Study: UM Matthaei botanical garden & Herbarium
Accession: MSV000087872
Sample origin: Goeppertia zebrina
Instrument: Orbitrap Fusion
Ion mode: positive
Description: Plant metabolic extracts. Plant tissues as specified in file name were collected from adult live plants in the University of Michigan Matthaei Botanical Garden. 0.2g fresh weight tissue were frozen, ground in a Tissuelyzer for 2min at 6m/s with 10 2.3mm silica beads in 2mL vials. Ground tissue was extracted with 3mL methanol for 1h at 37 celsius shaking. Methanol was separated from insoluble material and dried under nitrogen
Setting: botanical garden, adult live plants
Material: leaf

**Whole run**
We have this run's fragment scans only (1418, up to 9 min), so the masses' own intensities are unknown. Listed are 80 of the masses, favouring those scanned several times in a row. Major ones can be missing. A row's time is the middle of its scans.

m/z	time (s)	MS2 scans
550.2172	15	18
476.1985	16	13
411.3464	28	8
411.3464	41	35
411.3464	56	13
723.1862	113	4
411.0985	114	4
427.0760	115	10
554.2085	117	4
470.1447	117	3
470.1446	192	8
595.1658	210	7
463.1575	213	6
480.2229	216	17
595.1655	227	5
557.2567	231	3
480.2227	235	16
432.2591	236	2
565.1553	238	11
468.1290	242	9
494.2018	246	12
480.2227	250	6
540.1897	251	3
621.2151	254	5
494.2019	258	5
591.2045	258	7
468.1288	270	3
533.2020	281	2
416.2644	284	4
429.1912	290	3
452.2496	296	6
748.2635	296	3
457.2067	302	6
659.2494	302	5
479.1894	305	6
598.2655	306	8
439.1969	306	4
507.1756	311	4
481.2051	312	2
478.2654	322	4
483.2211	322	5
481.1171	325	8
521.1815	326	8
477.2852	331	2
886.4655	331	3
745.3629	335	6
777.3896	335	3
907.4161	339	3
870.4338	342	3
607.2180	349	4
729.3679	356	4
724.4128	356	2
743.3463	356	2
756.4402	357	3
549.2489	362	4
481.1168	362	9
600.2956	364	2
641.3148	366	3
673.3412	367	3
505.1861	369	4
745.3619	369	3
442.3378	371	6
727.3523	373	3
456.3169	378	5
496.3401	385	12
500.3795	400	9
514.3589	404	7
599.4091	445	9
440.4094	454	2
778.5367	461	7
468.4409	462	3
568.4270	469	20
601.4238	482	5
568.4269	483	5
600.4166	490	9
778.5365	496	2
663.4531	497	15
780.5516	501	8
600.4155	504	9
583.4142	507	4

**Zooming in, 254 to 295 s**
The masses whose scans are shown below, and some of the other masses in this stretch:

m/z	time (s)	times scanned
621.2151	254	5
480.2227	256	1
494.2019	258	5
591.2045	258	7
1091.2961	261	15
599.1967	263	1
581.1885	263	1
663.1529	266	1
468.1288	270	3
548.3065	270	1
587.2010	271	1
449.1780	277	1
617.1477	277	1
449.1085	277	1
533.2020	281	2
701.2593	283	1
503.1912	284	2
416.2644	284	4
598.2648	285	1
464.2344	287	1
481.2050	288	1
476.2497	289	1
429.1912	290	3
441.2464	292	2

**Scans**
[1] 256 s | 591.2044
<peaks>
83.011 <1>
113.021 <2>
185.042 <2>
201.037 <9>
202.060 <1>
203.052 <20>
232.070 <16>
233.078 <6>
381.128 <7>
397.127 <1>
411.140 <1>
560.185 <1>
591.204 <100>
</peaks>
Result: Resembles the [M+Na]+ spectrum of a known compound (COc1ccc(C(OC2OC(CO)C(O)C(O)C2O)C(CO)Oc2ccc(C=CCO)cc2OC)cc1O, m/z 561.1942); the precursor differs by +CH2O. Formula C27H36O13, [M+Na]+. The link is tentative.
Annotated peaks:
113.021 C3H6NaO3+
185.042 C6H10NaO5+
201.037 C6H10NaO6+
203.052 C6H12NaO6+
232.070 C11H13NaO4+•
411.140 C21H24NaO7+
591.204 C27H36NaO13+ precursor

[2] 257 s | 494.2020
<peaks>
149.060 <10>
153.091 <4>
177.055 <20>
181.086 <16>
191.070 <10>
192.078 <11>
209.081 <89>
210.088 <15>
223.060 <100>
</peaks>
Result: Ion C24H32NO10+, likely [M+NH4]+ of C24H28O10; structure open. Estimated probability 0.99.
Possible structures for C24H28O10 [M+NH4]+ (probability):
0.08 COc1cc(C(=O)C(COC(C)=O)Oc2c(OC)cc(C)cc2OC)cc(OC)c1OC(C)=O
0.04 COc1cc(C(OC(C)=O)C(C)Oc2c(OC)cc(C=CC(=O)O)cc2OC)cc(OC)c1O (in silico)
0.88 none of these
Annotated peaks:
149.060 C9H9O2+
153.091 C9H13O2+
177.055 C10H9O3+
181.086 C10H13O3+
191.070 C11H11O3+
192.078 C11H12O3+•
209.081 C11H13O4+
210.088 C11H14O4+•
223.060 C11H11O5+

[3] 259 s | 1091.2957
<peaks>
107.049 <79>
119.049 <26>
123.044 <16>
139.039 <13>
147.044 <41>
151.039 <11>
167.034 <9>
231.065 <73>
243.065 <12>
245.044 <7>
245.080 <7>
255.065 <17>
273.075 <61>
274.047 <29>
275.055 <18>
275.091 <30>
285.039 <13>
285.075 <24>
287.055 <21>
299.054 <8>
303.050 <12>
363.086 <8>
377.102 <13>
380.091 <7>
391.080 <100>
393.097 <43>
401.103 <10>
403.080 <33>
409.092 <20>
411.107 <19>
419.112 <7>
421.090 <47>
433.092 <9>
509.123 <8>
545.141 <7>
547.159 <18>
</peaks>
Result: Small ions: 123.044 C7H7O2+, 107.049 C7H7O+.

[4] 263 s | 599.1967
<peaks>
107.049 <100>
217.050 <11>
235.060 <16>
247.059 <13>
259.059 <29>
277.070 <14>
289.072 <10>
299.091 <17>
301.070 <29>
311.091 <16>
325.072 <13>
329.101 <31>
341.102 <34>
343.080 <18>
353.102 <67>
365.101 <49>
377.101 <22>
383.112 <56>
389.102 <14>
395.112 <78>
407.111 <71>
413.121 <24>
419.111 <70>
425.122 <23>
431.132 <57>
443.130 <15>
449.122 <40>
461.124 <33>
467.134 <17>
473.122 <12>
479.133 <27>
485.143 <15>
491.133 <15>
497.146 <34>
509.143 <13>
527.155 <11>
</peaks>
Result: Likely Phloretin + C-Hex, C-Hex, O=C(CCc1ccc(O)cc1)c1c(O)c(C2OC(CO)C(O)C(O)C2O)c(O)c(C2OC(CO)C(O)C(O)C2O)c1O (C27H34O15, [M+H]+). Estimated probability 0.75. Likely class: Linear 1,3-diarylpropanoids.
Possible structures for C27H34O15 [M+H]+ (probability):
0.75 Phloretin + C-Hex, C-Hex, O=C(CCc1ccc(O)cc1)c1c(O)c(C2OC(CO)C(O)C(O)C2O)c(O)c(C2OC(CO)C(O)C(O)C2O)c1O
0.04 O=C(CCc1cc(C2OC(CO)C(O)C(O)C2O)c(O)c(C2OC(CO)C(O)C(O)C2O)c1)c1c(O)cc(O)cc1O
0.21 none of these
Annotated peaks:
107.049 C7H7O+ hydroxybenzyl
217.050 C12H9O4+
235.060 C12H11O5+
247.059 C13H11O5+
259.059 C14H11O5+
277.070 C14H13O6+
289.072 C15H13O6+
299.091 C17H15O5+
301.070 C16H13O6+
311.091 C18H15O5+
325.072 C18H13O6+
329.101 C18H17O6+
341.102 C19H17O6+
343.080 C18H15O7+
419.111 C24H19O7+
431.132 C22H23O9+
449.122 C25H21O8+
467.134 C25H23O9+
479.133 C26H23O9+
485.143 C25H25O10+
497.146 C26H25O10+
509.143 C27H25O10+
527.155 C27H27O11+

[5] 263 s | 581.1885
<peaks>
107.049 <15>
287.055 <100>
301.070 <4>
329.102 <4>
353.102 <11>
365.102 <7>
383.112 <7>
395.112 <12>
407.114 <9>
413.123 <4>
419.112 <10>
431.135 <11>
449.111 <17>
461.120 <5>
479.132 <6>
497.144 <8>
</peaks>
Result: Ion formula probably C27H33O14+. A better scan would help confirm this. Estimated probability 0.88.
Annotated peaks:
107.049 C7H7O+
287.055 C15H11O6+
301.070 C16H13O6+
329.102 C18H17O6+
353.102 C20H17O6+
383.112 C21H19O7+
413.123 C22H21O8+
419.112 C24H19O7+
431.135 C22H23O9+
479.132 C26H23O9+
497.144 C26H25O10+

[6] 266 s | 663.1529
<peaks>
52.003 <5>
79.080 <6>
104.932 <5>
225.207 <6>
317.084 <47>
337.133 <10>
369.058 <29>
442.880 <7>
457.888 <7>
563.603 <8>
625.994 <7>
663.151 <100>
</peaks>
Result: Ion formula C28H32NaO17+; adduct and structure open. Estimated probability 0.96.
Annotated peaks:
317.084 C11H18NaO9+
369.058 C17H14NaO8+
663.151 C28H32NaO17+ precursor

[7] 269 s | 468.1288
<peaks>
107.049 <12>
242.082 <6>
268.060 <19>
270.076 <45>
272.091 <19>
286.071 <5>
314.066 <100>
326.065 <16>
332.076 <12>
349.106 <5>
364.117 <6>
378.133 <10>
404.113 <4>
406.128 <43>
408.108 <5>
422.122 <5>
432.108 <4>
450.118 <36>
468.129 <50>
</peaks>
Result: Ion formula probably C24H22NO9+. Estimated probability 0.82.
Annotated peaks:
107.049 C7H7O+
242.082 C14H12NO3+
268.060 C15H10NO4+
270.076 C15H12NO4+
272.091 C15H14NO4+
286.071 C15H12NO5+
314.066 C16H12NO6+
326.065 C17H12NO6+
332.076 C16H14NO7+
349.106 C21H17O5+
364.117 C21H18NO5+
378.133 C22H20NO5+ (C2H2O4 lost)
404.113 C23H18NO6+ (CH2O2 + H2O lost)
406.128 C23H20NO6+ (CH2O3 lost)
408.108 C22H18NO7+ (C2H4O2 lost)
422.122 C23H20NO7+ (CH2O2 lost)
432.108 C24H18NO7+ (2 H2O lost)
450.118 C24H20NO8+ (H2O lost)
468.129 C24H22NO9+ precursor

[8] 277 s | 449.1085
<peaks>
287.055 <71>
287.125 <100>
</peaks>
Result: Ion formula C21H21O11+; adduct and structure open.

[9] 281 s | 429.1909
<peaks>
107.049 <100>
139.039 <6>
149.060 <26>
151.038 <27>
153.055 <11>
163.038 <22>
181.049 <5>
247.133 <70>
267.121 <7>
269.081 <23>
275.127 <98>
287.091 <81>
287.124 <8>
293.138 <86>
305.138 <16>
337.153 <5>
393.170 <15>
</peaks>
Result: Ion formula probably C24H29O7+. Estimated probability 0.64.
Annotated peaks:
107.049 C7H7O+
139.039 C7H7O3+
149.060 C9H9O2+
151.038 C8H7O3+
153.055 C8H9O3+
163.038 C9H7O3+
181.049 C9H9O4+
247.133 C15H19O3+
269.081 C16H13O4+
275.127 C16H19O4+
287.091 C16H15O5+
293.138 C16H21O5+
305.138 C17H21O5+
393.170 C24H25O5+ (2 H2O lost)

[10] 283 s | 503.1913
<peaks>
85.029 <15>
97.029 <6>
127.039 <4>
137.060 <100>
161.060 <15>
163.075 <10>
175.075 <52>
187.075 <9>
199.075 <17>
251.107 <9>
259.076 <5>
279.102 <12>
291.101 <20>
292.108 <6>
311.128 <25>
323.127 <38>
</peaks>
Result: Ion formula C26H31O10+; adduct and structure open. Estimated probability 1.00.
Annotated peaks:
85.029 C4H5O2+
97.029 C5H5O2+
127.039 C6H7O3+
137.060 C8H9O2+
161.060 C10H9O2+
163.075 C10H11O2+
175.075 C11H11O2+
187.075 C12H11O2+
199.075 C13H11O2+
251.107 C17H15O2+
259.076 C18H11O2+
279.102 C18H15O3+
291.101 C19H15O3+
311.128 C19H19O4+
323.127 C20H19O4+

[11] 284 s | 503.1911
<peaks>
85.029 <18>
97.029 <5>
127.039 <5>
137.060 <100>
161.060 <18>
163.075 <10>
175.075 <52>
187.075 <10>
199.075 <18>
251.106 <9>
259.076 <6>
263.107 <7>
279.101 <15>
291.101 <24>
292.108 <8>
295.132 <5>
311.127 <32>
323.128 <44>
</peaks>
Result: Ion formula C26H31O10+; adduct and structure open. Estimated probability 1.00.
Annotated peaks:
85.029 C4H5O2+
97.029 C5H5O2+
127.039 C6H7O3+
137.060 C8H9O2+
161.060 C10H9O2+
163.075 C10H11O2+
175.075 C11H11O2+
187.075 C12H11O2+
199.075 C13H11O2+
251.106 C17H15O2+
259.076 C18H11O2+
263.107 C18H15O2+
279.101 C18H15O3+
291.101 C19H15O3+
295.132 C19H19O3+
311.127 C19H19O4+
323.128 C20H19O4+

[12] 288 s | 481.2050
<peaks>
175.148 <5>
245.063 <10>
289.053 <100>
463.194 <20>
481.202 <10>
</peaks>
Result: Ion C22H34NaO10+, likely [M+Na]+ of C22H34O10; structure open. Estimated probability 0.98.
Possible structures for C22H34O10 [M+Na]+ (probability):
0.10 CC1=CC(O)CC(C)(C)C1C=CC(C)OC1OC(COC(=O)CC(=O)O)C(O)C(O)C1O (in silico)
0.04 CC1=C(C=CC(C)O)C(C)(C)CC(OC2OC(COC(=O)CC(=O)O)C(O)C(O)C2O)C1 (in silico)
0.86 none of these
Annotated peaks:
175.148 C13H19+
245.063 C8H14NaO7+
289.053 C9H14NaO9+
463.194 C22H32NaO9+ (H2O lost)
481.202 C22H34NaO10+ precursor

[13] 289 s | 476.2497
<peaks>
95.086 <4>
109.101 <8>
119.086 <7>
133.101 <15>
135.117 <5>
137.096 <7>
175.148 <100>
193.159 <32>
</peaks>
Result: Comes out with scan 12, and the two masses fit one molecule, C22H34O10, as [M+Na]+ there and [M+NH4]+ here. The ion is then C22H38NO10+.
Possible structures for C22H34O10 [M+NH4]+ (probability):
0.26 CC1=CC(=O)CC(C)(C)C1CCC(C)OC1OC(COC(=O)CC(=O)O)C(O)C(O)C1O
0.74 none of these
Annotated peaks:
95.086 C7H11+
109.101 C8H13+
119.086 C9H11+
133.101 C10H13+
135.117 C10H15+
137.096 C9H13O+
175.148 C13H19+
193.159 C13H21O+

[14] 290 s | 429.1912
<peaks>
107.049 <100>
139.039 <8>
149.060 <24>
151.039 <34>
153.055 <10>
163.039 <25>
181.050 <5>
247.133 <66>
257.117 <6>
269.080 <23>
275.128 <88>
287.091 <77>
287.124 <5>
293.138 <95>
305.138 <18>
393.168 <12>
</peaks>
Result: Ion formula probably C24H29O7+. Estimated probability 0.64.
Annotated peaks:
107.049 C7H7O+
139.039 C7H7O3+
149.060 C9H9O2+
151.039 C8H7O3+
153.055 C8H9O3+
163.039 C9H7O3+
181.050 C9H9O4+
247.133 C15H19O3+
257.117 C16H17O3+
269.080 C16H13O4+
275.128 C16H19O4+
287.091 C16H15O5+
293.138 C16H21O5+
305.138 C17H21O5+

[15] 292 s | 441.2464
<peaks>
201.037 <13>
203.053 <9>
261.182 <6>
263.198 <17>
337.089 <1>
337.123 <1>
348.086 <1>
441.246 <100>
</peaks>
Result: Ion C21H38NaO8+, likely [M+Na]+ of C21H38O8; structure open. Estimated probability 0.98.
Annotated peaks:
201.037 C6H10NaO6+
203.053 C6H12NaO6+
261.182 C15H26NaO2+
263.198 C15H28NaO2+
441.246 C21H38NaO8+ precursor

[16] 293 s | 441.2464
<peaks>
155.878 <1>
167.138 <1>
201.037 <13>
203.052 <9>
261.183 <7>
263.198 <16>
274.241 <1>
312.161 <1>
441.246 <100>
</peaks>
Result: Ion C21H38NaO8+, likely [M+Na]+ of C21H38O8; structure open. Estimated probability 0.99.
Annotated peaks:
201.037 C6H10NaO6+
203.052 C6H12NaO6+
261.183 C15H26NaO2+
263.198 C15H28NaO2+
441.246 C21H38NaO8+ precursor

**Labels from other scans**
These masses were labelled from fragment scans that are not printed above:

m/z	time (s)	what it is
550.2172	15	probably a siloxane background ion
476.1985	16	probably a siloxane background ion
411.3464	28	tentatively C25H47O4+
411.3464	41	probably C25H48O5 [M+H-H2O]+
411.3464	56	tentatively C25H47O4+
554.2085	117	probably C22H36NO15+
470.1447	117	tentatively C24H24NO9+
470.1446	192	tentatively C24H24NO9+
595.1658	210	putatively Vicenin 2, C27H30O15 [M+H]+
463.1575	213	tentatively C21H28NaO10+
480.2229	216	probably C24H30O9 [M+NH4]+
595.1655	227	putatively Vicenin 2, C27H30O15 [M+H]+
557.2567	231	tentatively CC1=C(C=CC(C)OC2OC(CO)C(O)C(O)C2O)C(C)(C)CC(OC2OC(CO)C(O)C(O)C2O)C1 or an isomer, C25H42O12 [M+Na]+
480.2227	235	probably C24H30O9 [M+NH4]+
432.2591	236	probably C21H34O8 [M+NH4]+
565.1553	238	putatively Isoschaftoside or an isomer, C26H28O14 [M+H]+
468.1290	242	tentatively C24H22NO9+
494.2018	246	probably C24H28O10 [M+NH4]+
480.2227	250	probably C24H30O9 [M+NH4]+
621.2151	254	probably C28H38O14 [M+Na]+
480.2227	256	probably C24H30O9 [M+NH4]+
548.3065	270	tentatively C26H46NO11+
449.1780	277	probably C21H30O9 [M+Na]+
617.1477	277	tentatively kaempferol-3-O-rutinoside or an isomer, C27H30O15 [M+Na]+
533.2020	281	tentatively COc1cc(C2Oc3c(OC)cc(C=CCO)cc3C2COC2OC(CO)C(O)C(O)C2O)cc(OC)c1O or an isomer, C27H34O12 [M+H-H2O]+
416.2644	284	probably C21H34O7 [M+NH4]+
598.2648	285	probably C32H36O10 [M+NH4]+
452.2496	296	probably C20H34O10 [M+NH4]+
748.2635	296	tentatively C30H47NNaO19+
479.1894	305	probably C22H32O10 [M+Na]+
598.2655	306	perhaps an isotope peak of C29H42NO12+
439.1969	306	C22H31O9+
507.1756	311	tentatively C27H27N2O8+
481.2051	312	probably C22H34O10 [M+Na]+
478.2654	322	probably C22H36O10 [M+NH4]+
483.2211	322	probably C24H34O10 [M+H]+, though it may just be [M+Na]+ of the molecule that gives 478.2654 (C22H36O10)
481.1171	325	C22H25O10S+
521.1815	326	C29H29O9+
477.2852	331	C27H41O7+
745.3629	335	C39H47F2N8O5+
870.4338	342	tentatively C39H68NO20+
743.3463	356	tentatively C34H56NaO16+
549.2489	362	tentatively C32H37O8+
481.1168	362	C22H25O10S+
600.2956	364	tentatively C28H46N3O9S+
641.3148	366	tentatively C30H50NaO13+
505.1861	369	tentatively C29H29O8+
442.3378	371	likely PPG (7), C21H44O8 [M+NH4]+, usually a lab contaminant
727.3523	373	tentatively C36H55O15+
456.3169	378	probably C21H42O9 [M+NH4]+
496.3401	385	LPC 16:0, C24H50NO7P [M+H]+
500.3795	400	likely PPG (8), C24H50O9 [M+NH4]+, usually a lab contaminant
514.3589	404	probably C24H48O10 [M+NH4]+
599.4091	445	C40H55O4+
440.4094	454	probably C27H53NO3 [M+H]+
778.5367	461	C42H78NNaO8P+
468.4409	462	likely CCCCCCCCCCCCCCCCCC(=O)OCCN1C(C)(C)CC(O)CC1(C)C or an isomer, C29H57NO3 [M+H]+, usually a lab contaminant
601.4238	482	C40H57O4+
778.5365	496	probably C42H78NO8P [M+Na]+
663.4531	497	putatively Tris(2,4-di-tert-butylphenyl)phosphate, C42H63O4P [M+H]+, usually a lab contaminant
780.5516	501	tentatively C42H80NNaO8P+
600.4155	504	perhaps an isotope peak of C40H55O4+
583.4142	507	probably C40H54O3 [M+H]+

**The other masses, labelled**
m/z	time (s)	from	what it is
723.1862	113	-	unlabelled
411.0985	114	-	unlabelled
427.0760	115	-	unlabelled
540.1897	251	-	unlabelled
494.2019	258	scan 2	probably C24H28O10 [M+NH4]+
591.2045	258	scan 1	probably C27H36O13 [M+Na]+
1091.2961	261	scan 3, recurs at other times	unlabelled (perhaps background, or a peak's tail)
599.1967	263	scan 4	likely Phloretin + C-Hex, C-Hex, C27H34O15 [M+H]+
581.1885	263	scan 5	tentatively C27H33O14+
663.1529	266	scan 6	C28H32NaO17+
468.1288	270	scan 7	tentatively C24H22NO9+
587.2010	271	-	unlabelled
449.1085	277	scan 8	probably C21H21O11+
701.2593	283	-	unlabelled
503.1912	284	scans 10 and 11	C26H31O10+
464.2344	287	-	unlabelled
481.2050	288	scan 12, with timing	probably [M+Na]+ of the molecule that gives 476.2497 (C22H34O10)
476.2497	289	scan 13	probably C22H34O10 [M+NH4]+
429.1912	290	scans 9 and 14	tentatively C24H29O7+
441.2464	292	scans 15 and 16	probably C21H38O8 [M+Na]+
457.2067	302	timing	probably [M+H]+ of the molecule that gives 479.1894 (C22H32O10)
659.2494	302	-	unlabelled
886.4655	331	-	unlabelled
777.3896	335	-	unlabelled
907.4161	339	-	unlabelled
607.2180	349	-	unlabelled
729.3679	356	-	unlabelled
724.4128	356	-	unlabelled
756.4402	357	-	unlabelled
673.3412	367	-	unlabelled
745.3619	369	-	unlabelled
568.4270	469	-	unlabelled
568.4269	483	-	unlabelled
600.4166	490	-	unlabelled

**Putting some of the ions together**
- At 289 s, 2 masses probably come from one molecule, C22H34O10: 476.2497 [M+NH4]+ and 481.2050 [M+Na]+.
- At 305 s, 2 masses probably come from one molecule, C22H32O10: 479.1894 [M+Na]+ and 457.2067 [M+H]+.